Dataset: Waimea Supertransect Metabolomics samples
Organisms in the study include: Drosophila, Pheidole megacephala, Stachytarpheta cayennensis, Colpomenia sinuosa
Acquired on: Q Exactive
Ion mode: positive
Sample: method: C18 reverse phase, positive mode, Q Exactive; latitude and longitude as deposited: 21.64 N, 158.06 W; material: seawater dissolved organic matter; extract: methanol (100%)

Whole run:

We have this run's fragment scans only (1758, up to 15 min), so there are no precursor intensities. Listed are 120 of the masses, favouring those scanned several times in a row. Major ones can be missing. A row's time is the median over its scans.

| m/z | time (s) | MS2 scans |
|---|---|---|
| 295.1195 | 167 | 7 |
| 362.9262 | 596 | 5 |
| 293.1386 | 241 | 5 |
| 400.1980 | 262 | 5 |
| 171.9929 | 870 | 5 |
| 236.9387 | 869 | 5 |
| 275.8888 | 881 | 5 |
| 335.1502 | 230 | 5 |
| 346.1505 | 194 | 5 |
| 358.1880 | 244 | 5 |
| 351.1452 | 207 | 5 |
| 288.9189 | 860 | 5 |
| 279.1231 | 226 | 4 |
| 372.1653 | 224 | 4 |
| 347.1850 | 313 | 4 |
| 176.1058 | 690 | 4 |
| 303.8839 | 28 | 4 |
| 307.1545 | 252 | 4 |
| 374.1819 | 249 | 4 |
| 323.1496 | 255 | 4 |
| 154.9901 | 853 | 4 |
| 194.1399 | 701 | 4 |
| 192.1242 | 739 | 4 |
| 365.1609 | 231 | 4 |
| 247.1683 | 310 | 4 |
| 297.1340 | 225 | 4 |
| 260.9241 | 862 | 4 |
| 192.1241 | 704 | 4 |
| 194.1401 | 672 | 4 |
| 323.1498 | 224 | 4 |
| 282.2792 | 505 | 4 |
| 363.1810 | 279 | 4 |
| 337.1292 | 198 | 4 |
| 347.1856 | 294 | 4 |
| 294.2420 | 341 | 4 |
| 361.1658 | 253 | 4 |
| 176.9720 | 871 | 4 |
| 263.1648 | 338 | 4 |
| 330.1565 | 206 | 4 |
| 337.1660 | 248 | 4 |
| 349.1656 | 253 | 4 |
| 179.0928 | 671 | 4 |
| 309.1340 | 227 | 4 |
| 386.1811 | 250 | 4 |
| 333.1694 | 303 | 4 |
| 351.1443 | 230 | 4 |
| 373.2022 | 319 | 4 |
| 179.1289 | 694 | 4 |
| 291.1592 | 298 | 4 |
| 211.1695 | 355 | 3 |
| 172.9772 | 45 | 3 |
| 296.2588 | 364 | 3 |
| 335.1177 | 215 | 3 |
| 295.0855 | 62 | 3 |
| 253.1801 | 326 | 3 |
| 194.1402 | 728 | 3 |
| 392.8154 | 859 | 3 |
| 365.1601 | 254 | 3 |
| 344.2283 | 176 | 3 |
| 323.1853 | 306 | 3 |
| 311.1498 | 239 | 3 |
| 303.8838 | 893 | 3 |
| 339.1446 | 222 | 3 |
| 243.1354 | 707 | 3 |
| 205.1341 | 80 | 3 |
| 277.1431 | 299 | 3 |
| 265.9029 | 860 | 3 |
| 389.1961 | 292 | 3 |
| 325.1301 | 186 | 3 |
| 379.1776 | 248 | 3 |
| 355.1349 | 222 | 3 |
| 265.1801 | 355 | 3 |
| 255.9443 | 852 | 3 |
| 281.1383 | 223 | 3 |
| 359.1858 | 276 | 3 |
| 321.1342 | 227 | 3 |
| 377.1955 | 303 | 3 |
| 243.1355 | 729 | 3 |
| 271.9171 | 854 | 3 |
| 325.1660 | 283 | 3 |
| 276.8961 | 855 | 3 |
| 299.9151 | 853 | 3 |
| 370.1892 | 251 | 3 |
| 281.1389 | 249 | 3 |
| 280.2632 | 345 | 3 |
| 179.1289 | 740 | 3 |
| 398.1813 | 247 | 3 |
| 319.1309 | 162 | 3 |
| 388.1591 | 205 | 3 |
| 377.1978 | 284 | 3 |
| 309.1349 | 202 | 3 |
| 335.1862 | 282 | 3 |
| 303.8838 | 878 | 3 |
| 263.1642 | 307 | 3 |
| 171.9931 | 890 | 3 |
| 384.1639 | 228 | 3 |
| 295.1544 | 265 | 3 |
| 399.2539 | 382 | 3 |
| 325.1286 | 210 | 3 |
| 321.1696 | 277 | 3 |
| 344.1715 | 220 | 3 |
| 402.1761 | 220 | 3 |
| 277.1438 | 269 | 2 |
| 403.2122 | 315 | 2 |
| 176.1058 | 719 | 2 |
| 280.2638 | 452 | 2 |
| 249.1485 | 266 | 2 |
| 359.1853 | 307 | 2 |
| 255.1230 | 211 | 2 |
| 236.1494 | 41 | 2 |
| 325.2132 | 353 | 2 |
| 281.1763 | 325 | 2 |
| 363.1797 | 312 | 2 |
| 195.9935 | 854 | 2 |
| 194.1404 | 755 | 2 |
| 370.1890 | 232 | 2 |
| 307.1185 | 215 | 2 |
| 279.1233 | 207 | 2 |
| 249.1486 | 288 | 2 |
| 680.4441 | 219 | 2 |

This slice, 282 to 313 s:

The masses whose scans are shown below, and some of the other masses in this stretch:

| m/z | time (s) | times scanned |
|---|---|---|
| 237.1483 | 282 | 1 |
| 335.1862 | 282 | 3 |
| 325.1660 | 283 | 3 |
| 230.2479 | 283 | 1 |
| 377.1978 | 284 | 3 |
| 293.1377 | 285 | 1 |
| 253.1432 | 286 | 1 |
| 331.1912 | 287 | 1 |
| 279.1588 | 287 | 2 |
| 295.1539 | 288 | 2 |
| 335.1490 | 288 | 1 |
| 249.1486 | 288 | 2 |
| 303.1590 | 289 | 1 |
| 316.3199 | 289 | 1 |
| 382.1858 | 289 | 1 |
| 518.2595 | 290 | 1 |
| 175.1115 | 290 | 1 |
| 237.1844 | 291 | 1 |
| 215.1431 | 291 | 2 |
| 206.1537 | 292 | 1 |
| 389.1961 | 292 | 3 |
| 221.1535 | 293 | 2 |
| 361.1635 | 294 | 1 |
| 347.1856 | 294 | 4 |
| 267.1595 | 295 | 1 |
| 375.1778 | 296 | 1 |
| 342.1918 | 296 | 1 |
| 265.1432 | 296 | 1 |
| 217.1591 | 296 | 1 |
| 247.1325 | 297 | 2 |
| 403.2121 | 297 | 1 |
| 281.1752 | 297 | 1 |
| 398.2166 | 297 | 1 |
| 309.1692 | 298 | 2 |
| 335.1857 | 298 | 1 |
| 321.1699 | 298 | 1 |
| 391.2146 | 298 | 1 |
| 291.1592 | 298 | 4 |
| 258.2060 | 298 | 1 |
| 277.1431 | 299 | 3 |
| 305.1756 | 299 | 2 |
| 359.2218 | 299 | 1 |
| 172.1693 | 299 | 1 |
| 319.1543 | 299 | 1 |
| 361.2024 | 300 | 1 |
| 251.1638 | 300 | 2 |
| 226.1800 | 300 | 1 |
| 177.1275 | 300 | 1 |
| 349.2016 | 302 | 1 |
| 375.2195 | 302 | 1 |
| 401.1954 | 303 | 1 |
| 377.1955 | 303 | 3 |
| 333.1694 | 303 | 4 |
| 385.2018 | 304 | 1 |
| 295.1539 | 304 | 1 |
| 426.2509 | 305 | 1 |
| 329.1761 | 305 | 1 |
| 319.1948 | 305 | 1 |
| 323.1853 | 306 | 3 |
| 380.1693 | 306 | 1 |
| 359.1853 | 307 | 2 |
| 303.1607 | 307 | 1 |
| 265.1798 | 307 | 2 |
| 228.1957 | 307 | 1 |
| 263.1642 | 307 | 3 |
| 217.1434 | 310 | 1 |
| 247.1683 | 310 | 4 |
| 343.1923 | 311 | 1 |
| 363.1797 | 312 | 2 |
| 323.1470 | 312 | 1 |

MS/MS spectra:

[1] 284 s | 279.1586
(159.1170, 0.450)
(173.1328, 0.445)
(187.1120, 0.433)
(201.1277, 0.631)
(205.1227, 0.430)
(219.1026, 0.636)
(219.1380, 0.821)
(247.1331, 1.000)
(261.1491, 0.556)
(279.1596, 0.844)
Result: Ion formula C16H23O4+; adduct and structure open. (p = 1.00).
Fragment ions: 279.1596: C16H23O4+ precursor | 261.1491: C16H21O3+ | 247.1331: C15H19O3+ | 219.1380: C14H19O2+ | 219.1026: C13H15O3+ | 205.1227: C13H17O2+ | 201.1277: C14H17O+ | 187.1120: C13H15O+ | 173.1328: C13H17+ | 159.1170: C12H15+

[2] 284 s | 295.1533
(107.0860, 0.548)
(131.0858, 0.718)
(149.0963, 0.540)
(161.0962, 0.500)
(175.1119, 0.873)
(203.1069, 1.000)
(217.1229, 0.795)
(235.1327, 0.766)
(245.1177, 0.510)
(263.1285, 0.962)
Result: Likely formula C16H22O5 ([M+H]+, ion C16H23O5+). (p = 0.87).
Fragment ions: 263.1285: C15H19O4+ | 245.1177: C15H17O3+ | 235.1327: C14H19O3+ | 217.1229: C14H17O2+ | 203.1069: C13H15O2+ | 175.1119: C12H15O+ | 161.0962: C11H13O+ | 149.0963: C10H13O+ | 131.0858: C10H11+ | 107.0860: C8H11+

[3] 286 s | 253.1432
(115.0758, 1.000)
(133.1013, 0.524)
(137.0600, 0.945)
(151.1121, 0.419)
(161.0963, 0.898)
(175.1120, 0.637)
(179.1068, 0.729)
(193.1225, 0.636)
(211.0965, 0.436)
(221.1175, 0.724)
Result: Ion formula C14H21O4+; adduct and structure open. (p = 1.00).
Fragment ions: 221.1175: C13H17O3+ | 211.0965: C11H15O4+ | 193.1225: C12H17O2+ | 179.1068: C11H15O2+ | 175.1120: C12H15O+ | 161.0963: C11H13O+ | 151.1121: C10H15O+ | 137.0600: C8H9O2+ | 133.1013: C10H13+ | 115.0758: C6H11O2+

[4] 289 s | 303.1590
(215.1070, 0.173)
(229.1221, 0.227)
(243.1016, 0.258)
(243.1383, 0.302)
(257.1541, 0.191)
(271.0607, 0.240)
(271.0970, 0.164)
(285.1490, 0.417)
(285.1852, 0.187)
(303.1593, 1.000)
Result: Ion formula C18H23O4+; adduct and structure open. (p = 0.99).
Fragment ions: 303.1593: C18H23O4+ precursor | 285.1490: C18H21O3+ | 257.1541: C17H21O2+ | 243.1383: C16H19O2+ | 243.1016: C15H15O3+ | 229.1221: C15H17O2+ | 215.1070: C14H15O2+

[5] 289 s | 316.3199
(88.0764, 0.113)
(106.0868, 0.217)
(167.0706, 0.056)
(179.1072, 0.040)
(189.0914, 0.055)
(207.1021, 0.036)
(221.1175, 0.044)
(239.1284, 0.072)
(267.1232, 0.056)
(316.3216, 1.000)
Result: Ion formula C19H42NO2+; adduct and structure open.

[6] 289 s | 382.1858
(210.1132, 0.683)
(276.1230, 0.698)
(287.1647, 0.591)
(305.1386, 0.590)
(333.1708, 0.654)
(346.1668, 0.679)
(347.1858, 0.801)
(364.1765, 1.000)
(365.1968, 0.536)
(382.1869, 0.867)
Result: Ion formula C19H28NO7+; adduct and structure open. (p = 0.90).
Fragment ions: 382.1869: C19H28NO7+ precursor | 364.1765: C19H26NO6+ | 346.1668: C19H24NO5+ | 305.1386: C17H21O5+ | 287.1647: C18H23O3+ | 276.1230: C15H18NO4+ | 210.1132: C11H16NO3+

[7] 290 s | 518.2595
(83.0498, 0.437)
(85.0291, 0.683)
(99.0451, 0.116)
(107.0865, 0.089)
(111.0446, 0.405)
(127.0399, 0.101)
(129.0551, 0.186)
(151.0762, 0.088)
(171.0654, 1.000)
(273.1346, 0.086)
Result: Likely formula C24H36O11 ([M+NH4]+, ion C24H40NO11+). (p = 0.98).
Fragment ions: 273.1346: C13H21O6+ | 171.0654: C8H11O4+ | 151.0762: C9H11O2+ | 129.0551: C6H9O3+ | 127.0399: C6H7O3+ | 111.0446: C6H7O2+ | 107.0865: C8H11+ | 99.0451: C5H7O2+ | 85.0291: C4H5O2+ | 83.0498: C5H7O+

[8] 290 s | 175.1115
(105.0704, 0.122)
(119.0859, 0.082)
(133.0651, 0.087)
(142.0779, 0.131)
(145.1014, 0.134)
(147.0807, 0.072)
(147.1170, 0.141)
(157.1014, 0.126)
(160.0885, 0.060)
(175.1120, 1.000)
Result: Ion formula C12H15O+; adduct and structure open. (p = 1.00).
Fragment ions: 175.1120: C12H15O+ precursor | 160.0885: C11H12O+• | 157.1014: C12H13+ | 147.1170: C11H15+ | 147.0807: C10H11O+ | 145.1014: C11H13+ | 142.0779: C11H10+• | 133.0651: C9H9O+ | 119.0859: C9H11+ | 105.0704: C8H9+

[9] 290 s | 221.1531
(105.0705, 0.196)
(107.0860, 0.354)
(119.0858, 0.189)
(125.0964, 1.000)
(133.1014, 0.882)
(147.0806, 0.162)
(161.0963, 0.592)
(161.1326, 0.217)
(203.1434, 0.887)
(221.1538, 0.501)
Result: Ion formula C14H21O2+; adduct and structure open. (p = 1.00).
Fragment ions: 221.1538: C14H21O2+ precursor | 203.1434: C14H19O+ | 161.1326: C12H17+ | 161.0963: C11H13O+ | 147.0806: C10H11O+ | 133.1014: C10H13+ | 125.0964: C8H13O+ | 119.0858: C9H11+ | 107.0860: C8H11+ | 105.0705: C8H9+

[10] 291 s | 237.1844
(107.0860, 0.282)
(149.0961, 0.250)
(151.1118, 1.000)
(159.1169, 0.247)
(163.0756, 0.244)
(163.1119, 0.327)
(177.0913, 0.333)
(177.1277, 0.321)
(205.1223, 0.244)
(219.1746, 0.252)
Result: Ion formula C15H25O2+; adduct and structure open. (p = 1.00).
Fragment ions: 219.1746: C15H23O+ | 177.1277: C12H17O+ | 163.1119: C11H15O+ | 159.1169: C12H15+ | 151.1118: C10H15O+ | 149.0961: C10H13O+ | 107.0860: C8H11+

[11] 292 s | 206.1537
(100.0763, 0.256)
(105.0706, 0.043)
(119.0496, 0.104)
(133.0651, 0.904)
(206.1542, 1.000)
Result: Likely formula C13H19NO ([M+H]+, ion C13H20NO+). (p = 0.99). Class: Benzene and substituted derivatives.
Fragment ions: 206.1542: C13H20NO+ precursor | 133.0651: C9H9O+ | 119.0496: C8H7O+ | 105.0706: C8H9+ | 100.0763: C5H10NO+

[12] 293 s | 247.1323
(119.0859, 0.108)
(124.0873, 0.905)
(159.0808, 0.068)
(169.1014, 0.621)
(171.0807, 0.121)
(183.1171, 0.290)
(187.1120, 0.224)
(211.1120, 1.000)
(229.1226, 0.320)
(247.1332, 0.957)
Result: Ion formula C15H19O3+; adduct and structure open. (p = 1.00).
Fragment ions: 247.1332: C15H19O3+ precursor | 229.1226: C15H17O2+ | 211.1120: C15H15O+ | 187.1120: C13H15O+ | 183.1171: C14H15+ | 171.0807: C12H11O+ | 169.1014: C13H13+ | 159.0808: C11H11O+ | 119.0859: C9H11+

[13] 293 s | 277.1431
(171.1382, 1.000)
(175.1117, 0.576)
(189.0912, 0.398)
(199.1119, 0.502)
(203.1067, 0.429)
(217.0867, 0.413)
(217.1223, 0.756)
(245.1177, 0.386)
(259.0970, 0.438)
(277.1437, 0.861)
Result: Ion formula C16H21O4+; adduct and structure open. (p = 1.00).
Fragment ions: 277.1437: C16H21O4+ precursor | 245.1177: C15H17O3+ | 217.1223: C14H17O2+ | 217.0867: C13H13O3+ | 203.1067: C13H15O2+ | 199.1119: C14H15O+ | 189.0912: C12H13O2+ | 175.1117: C12H15O+

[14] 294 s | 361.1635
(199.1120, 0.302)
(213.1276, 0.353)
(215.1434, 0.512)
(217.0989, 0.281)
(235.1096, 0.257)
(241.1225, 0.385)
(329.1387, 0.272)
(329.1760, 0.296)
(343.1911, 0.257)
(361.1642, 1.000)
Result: Likely formula C20H24O6 ([M+H]+, ion C20H25O6+). (p = 0.76).
Fragment ions: 361.1642: C20H25O6+ precursor | 329.1387: C19H21O5+ | 241.1225: C16H17O2+ | 215.1434: C15H19O+ | 213.1276: C15H17O+ | 199.1120: C14H15O+

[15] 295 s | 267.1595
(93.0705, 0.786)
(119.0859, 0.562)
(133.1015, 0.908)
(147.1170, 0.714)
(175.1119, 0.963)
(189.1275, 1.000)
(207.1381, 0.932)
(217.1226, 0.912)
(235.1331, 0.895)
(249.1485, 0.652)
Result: Ion formula C15H23O4+; adduct and structure open. (p = 1.00).
Fragment ions: 249.1485: C15H21O3+ | 235.1331: C14H19O3+ | 217.1226: C14H17O2+ | 207.1381: C13H19O2+ | 189.1275: C13H17O+ | 175.1119: C12H15O+ | 147.1170: C11H15+ | 133.1015: C10H13+ | 119.0859: C9H11+ | 93.0705: C7H9+

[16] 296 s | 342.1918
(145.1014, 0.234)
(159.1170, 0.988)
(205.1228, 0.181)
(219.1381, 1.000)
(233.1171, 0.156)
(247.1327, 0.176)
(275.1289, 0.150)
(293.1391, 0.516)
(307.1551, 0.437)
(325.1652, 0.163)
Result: Likely formula C17H24O6 ([M+NH4]+, ion C17H28NO6+). (p = 0.95).
Fragment ions: 325.1652: C17H25O6+ | 307.1551: C17H23O5+ | 293.1391: C16H21O5+ | 275.1289: C16H19O4+ | 247.1327: C15H19O3+ | 233.1171: C14H17O3+ | 219.1381: C14H19O2+ | 205.1228: C13H17O2+ | 159.1170: C12H15+ | 145.1014: C11H13+

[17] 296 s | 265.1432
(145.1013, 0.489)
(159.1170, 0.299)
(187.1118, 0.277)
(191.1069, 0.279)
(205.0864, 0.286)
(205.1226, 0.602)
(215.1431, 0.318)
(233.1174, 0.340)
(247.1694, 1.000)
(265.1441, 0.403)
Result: Ion formula C15H21O4+; adduct and structure open. (p = 1.00).
Fragment ions: 265.1441: C15H21O4+ precursor | 233.1174: C14H17O3+ | 205.1226: C13H17O2+ | 205.0864: C12H13O3+ | 191.1069: C12H15O2+ | 187.1118: C13H15O+ | 159.1170: C12H15+ | 145.1013: C11H13+

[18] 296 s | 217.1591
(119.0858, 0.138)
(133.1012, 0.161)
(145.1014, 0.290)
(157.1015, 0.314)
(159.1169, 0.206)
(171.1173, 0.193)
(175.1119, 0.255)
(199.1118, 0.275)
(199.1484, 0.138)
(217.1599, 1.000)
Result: Ion formula C15H21O+; adduct and structure open. (p = 0.97).
Fragment ions: 217.1599: C15H21O+ precursor | 199.1484: C15H19+ | 175.1119: C12H15O+ | 171.1173: C13H15+ | 159.1169: C12H15+ | 157.1015: C12H13+ | 145.1014: C11H13+ | 133.1012: C10H13+ | 119.0858: C9H11+

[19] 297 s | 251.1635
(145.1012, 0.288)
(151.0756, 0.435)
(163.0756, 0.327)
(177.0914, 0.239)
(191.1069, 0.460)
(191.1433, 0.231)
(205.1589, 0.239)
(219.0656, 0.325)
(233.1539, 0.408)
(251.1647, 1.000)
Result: Likely formula C15H22O3 ([M+H]+, ion C15H23O3+). (p = 0.77).
Fragment ions: 251.1647: C15H23O3+ precursor | 233.1539: C15H21O2+ | 205.1589: C14H21O+ | 191.1433: C13H19O+ | 191.1069: C12H15O2+ | 177.0914: C11H13O2+ | 163.0756: C10H11O2+ | 151.0756: C9H11O2+ | 145.1012: C11H13+

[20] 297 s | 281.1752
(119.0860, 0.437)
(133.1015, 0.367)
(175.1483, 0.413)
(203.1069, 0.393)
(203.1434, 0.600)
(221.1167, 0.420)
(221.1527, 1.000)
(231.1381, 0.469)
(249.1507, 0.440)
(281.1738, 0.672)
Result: Precursor loses CH4O to 249.1507. By mass alone: 133.1015 C10H13+, 119.0860 C9H11+. No formula scored well. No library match.

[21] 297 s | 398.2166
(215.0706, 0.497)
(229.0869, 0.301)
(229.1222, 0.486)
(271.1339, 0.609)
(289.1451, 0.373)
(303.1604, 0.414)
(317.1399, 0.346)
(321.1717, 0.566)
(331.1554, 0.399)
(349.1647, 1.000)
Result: Likely formula C20H28O7 ([M+NH4]+, ion C20H32NO7+). (p = 0.97).
Fragment ions: 349.1647: C19H25O6+ | 331.1554: C19H23O5+ | 321.1717: C18H25O5+ | 317.1399: C18H21O5+ | 303.1604: C18H23O4+ | 289.1451: C17H21O4+ | 271.1339: C17H19O3+ | 215.0706: C13H11O3+

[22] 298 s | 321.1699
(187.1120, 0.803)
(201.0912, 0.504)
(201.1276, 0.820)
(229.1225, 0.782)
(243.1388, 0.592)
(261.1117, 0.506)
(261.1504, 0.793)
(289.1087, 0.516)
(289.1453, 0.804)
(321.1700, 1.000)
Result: Ion formula C18H25O5+; adduct and structure open. (p = 0.98).
Fragment ions: 321.1700: C18H25O5+ precursor | 289.1453: C17H21O4+ | 261.1504: C16H21O3+ | 243.1388: C16H19O2+ | 229.1225: C15H17O2+ | 201.1276: C14H17O+ | 201.0912: C13H13O2+ | 187.1120: C13H15O+

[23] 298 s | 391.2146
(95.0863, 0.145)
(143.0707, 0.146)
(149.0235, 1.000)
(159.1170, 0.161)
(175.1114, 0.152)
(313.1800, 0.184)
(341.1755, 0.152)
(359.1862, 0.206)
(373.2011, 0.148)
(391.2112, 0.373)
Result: By mass alone: 159.1170 C12H15+, 143.0707 C7H11O3+, 95.0863 C7H11+. No formula scored well. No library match.

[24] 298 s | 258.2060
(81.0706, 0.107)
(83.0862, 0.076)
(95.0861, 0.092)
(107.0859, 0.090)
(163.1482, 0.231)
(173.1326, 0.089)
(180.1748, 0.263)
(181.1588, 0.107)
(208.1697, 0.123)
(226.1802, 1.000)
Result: Likely formula C14H27NO3 ([M+H]+, ion C14H28NO3+). (p = 0.99).
Possible structures for C14H27NO3 [M+H]+ (probability): 0.09 COC(=O)CCCCCCCCCCCC(N)=O (in silico) | 0.03 14-amino-14-oxotetradecanoic acid, NC(=O)CCCCCCCCCCCCC(=O)O (in silico) | 0.88 not listed
Fragment ions: 226.1802: C13H24NO2+ | 208.1697: C13H22NO+ | 181.1588: C12H21O+ | 180.1748: C12H22N+ | 173.1326: C13H17+ | 163.1482: C12H19+ | 107.0859: C8H11+ | 95.0861: C7H11+ | 83.0862: C6H11+ | 81.0706: C6H9+

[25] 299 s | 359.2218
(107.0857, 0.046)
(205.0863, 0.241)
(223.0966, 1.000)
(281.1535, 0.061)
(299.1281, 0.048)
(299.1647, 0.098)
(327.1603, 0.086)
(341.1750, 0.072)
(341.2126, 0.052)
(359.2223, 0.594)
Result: Ion formula C22H31O4+; adduct and structure open. This scan alone may not settle the call. (p = 0.97).
Fragment ions: 359.2223: C22H31O4+ precursor | 341.2126: C22H29O3+ | 299.1647: C19H23O3+ | 281.1535: C19H21O2+ | 223.0966: C12H15O4+ | 205.0863: C12H13O3+ | 107.0857: C8H11+

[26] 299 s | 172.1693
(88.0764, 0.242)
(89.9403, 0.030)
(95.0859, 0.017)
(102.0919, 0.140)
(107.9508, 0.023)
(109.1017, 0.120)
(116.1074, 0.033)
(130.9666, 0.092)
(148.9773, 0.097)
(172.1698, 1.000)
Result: Likely formula C10H21NO ([M+H]+, ion C10H22NO+). (p = 0.98).
Possible structures for C10H21NO [M+H]+ (probability): 0.12 Decanamide, CCCCCCCCCC(N)=O | 0.07 N,N-Dimethyloctanamide, CCCCCCCC(=O)N(C)C | 0.81 not listed
Fragment ions: 172.1698: C10H22NO+ precursor | 116.1074: C6H14NO+ | 109.1017: C8H13+ | 102.0919: C5H12NO+ | 95.0859: C7H11+ | 88.0764: C4H10NO+

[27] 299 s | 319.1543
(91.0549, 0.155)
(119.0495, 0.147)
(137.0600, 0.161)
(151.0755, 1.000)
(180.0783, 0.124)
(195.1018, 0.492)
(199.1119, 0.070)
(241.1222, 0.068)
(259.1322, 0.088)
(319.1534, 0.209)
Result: Formula C18H22O5, ion [M+H]+. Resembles Erianin (COc1ccc(CCc2cc(OC)c(OC)c(OC)c2)cc1O) but not peak for peak; possibly an isomer.
Fragment ions: 319.1534: C18H23O5+ precursor | 195.1018: C11H15O3+ | 180.0783: C10H12O3+• | 151.0755: C9H11O2+ | 137.0600: C8H9O2+ | 119.0495: C8H7O+ | 91.0549: C7H7+

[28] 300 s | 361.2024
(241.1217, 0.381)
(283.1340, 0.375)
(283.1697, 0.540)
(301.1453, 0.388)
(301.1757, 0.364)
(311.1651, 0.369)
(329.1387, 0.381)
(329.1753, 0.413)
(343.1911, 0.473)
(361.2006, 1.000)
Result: Ion formula C21H29O5+; adduct and structure open. (p = 1.00).
Fragment ions: 361.2006: C21H29O5+ precursor | 343.1911: C21H27O4+ | 329.1753: C20H25O4+ | 311.1651: C20H23O3+ | 301.1453: C18H21O4+ | 283.1697: C19H23O2+ | 283.1340: C18H19O3+

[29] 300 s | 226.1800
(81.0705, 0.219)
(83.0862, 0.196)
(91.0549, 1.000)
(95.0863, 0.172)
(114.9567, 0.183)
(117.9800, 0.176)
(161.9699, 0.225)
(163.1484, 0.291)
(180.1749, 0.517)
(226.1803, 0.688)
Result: Ion formula C13H24NO2+; adduct and structure open. (p = 0.98).
Fragment ions: 226.1803: C13H24NO2+ precursor | 180.1749: C12H22N+ | 163.1484: C12H19+ | 95.0863: C7H11+ | 91.0549: C7H7+ | 83.0862: C6H11+ | 81.0705: C6H9+

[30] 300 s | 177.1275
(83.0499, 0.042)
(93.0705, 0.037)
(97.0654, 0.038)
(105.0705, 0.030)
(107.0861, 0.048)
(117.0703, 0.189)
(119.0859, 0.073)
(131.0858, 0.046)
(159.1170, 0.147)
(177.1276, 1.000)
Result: Ion formula C12H17O+; adduct and structure open. (p = 1.00).
Fragment ions: 177.1276: C12H17O+ precursor | 159.1170: C12H15+ | 131.0858: C10H11+ | 119.0859: C9H11+ | 117.0703: C9H9+ | 107.0861: C8H11+ | 105.0705: C8H9+ | 97.0654: C6H9O+ | 93.0705: C7H9+ | 83.0499: C5H7O+

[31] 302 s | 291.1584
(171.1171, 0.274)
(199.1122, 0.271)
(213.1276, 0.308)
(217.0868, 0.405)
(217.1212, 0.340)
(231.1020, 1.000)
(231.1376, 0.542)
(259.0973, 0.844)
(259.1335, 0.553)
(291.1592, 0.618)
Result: Ion formula C17H23O4+; adduct and structure open. (p = 1.00).
Fragment ions: 291.1592: C17H23O4+ precursor | 259.1335: C16H19O3+ | 231.1020: C14H15O3+ | 217.0868: C13H13O3+ | 213.1276: C15H17O+ | 199.1122: C14H15O+ | 171.1171: C13H15+

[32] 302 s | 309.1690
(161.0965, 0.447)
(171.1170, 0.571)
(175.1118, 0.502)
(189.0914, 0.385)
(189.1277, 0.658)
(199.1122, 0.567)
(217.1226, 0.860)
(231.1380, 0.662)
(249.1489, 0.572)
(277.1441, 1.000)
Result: Ion formula C17H25O5+; adduct and structure open. (p = 1.00).
Fragment ions: 277.1441: C16H21O4+ | 249.1489: C15H21O3+ | 231.1380: C15H19O2+ | 217.1226: C14H17O2+ | 199.1122: C14H15O+ | 189.1277: C13H17O+ | 189.0914: C12H13O2+ | 175.1118: C12H15O+ | 171.1170: C13H15+ | 161.0965: C11H13O+

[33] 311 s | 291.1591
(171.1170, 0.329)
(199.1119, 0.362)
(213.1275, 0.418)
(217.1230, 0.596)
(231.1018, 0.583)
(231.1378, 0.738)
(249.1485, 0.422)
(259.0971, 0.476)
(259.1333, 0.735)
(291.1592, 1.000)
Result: Ion formula C17H23O4+; adduct and structure open. (p = 1.00).
Fragment ions: 291.1592: C17H23O4+ precursor | 259.1333: C16H19O3+ | 249.1485: C15H21O3+ | 231.1378: C15H19O2+ | 231.1018: C14H15O3+ | 217.1230: C14H17O2+ | 213.1275: C15H17O+ | 199.1119: C14H15O+ | 171.1170: C13H15+

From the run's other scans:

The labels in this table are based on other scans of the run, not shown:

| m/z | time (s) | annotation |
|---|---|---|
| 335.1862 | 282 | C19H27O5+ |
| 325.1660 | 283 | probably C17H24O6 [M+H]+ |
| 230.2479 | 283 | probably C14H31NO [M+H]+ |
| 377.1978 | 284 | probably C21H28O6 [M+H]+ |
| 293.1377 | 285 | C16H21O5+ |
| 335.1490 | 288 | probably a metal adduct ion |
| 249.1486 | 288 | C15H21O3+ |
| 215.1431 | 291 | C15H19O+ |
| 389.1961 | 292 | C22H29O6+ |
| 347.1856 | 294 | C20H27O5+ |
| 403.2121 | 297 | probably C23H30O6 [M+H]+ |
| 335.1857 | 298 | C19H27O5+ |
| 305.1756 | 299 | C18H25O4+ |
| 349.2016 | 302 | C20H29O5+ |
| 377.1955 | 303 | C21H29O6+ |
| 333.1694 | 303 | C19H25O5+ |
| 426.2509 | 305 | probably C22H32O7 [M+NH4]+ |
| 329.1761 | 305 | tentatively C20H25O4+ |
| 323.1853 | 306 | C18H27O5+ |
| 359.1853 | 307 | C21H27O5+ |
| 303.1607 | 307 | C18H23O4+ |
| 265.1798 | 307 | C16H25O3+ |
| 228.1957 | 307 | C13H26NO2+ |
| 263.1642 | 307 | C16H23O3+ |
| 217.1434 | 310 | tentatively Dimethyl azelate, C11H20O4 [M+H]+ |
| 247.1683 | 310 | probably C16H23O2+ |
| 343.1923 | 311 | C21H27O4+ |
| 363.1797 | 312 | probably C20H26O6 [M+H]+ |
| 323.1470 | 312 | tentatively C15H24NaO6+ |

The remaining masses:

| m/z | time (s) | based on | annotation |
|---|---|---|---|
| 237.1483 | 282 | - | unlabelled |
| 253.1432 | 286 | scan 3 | C14H21O4+ |
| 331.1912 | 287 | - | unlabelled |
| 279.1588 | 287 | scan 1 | C16H23O4+ |
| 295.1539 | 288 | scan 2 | probably C16H22O5 [M+H]+ |
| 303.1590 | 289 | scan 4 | C18H23O4+ |
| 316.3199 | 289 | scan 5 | probably C19H42NO2+ |
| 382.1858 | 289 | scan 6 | C19H28NO7+ |
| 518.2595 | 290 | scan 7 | probably C24H36O11 [M+NH4]+ |
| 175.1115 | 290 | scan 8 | C12H15O+ |
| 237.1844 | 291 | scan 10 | C15H25O2+ |
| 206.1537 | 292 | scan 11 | probably C13H19NO [M+H]+ |
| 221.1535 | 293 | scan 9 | C14H21O2+ |
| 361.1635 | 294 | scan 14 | probably C20H24O6 [M+H]+ |
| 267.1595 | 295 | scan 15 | C15H23O4+ |
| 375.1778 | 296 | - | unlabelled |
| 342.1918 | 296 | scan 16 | probably C17H24O6 [M+NH4]+ |
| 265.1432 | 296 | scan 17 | C15H21O4+ |
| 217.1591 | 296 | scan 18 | C15H21O+ |
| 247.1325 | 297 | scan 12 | C15H19O3+ |
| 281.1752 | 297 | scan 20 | unlabelled |
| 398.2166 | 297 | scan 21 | probably C20H28O7 [M+NH4]+ |
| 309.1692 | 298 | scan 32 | C17H25O5+ |
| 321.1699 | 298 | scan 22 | C18H25O5+ |
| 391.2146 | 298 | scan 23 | unlabelled |
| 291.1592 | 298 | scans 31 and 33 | C17H23O4+ |
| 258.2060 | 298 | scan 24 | probably C14H27NO3 [M+H]+ |
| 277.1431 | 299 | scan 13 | C16H21O4+ |
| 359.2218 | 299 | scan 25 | probably C22H31O4+ |
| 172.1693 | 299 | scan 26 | probably C10H21NO [M+H]+ |
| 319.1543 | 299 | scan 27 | tentatively Erianin or an isomer, C18H22O5 [M+H]+ |
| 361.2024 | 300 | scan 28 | C21H29O5+ |
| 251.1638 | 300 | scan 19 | probably C15H22O3 [M+H]+ |
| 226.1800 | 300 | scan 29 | C13H24NO2+ |
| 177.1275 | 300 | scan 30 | C12H17O+ |
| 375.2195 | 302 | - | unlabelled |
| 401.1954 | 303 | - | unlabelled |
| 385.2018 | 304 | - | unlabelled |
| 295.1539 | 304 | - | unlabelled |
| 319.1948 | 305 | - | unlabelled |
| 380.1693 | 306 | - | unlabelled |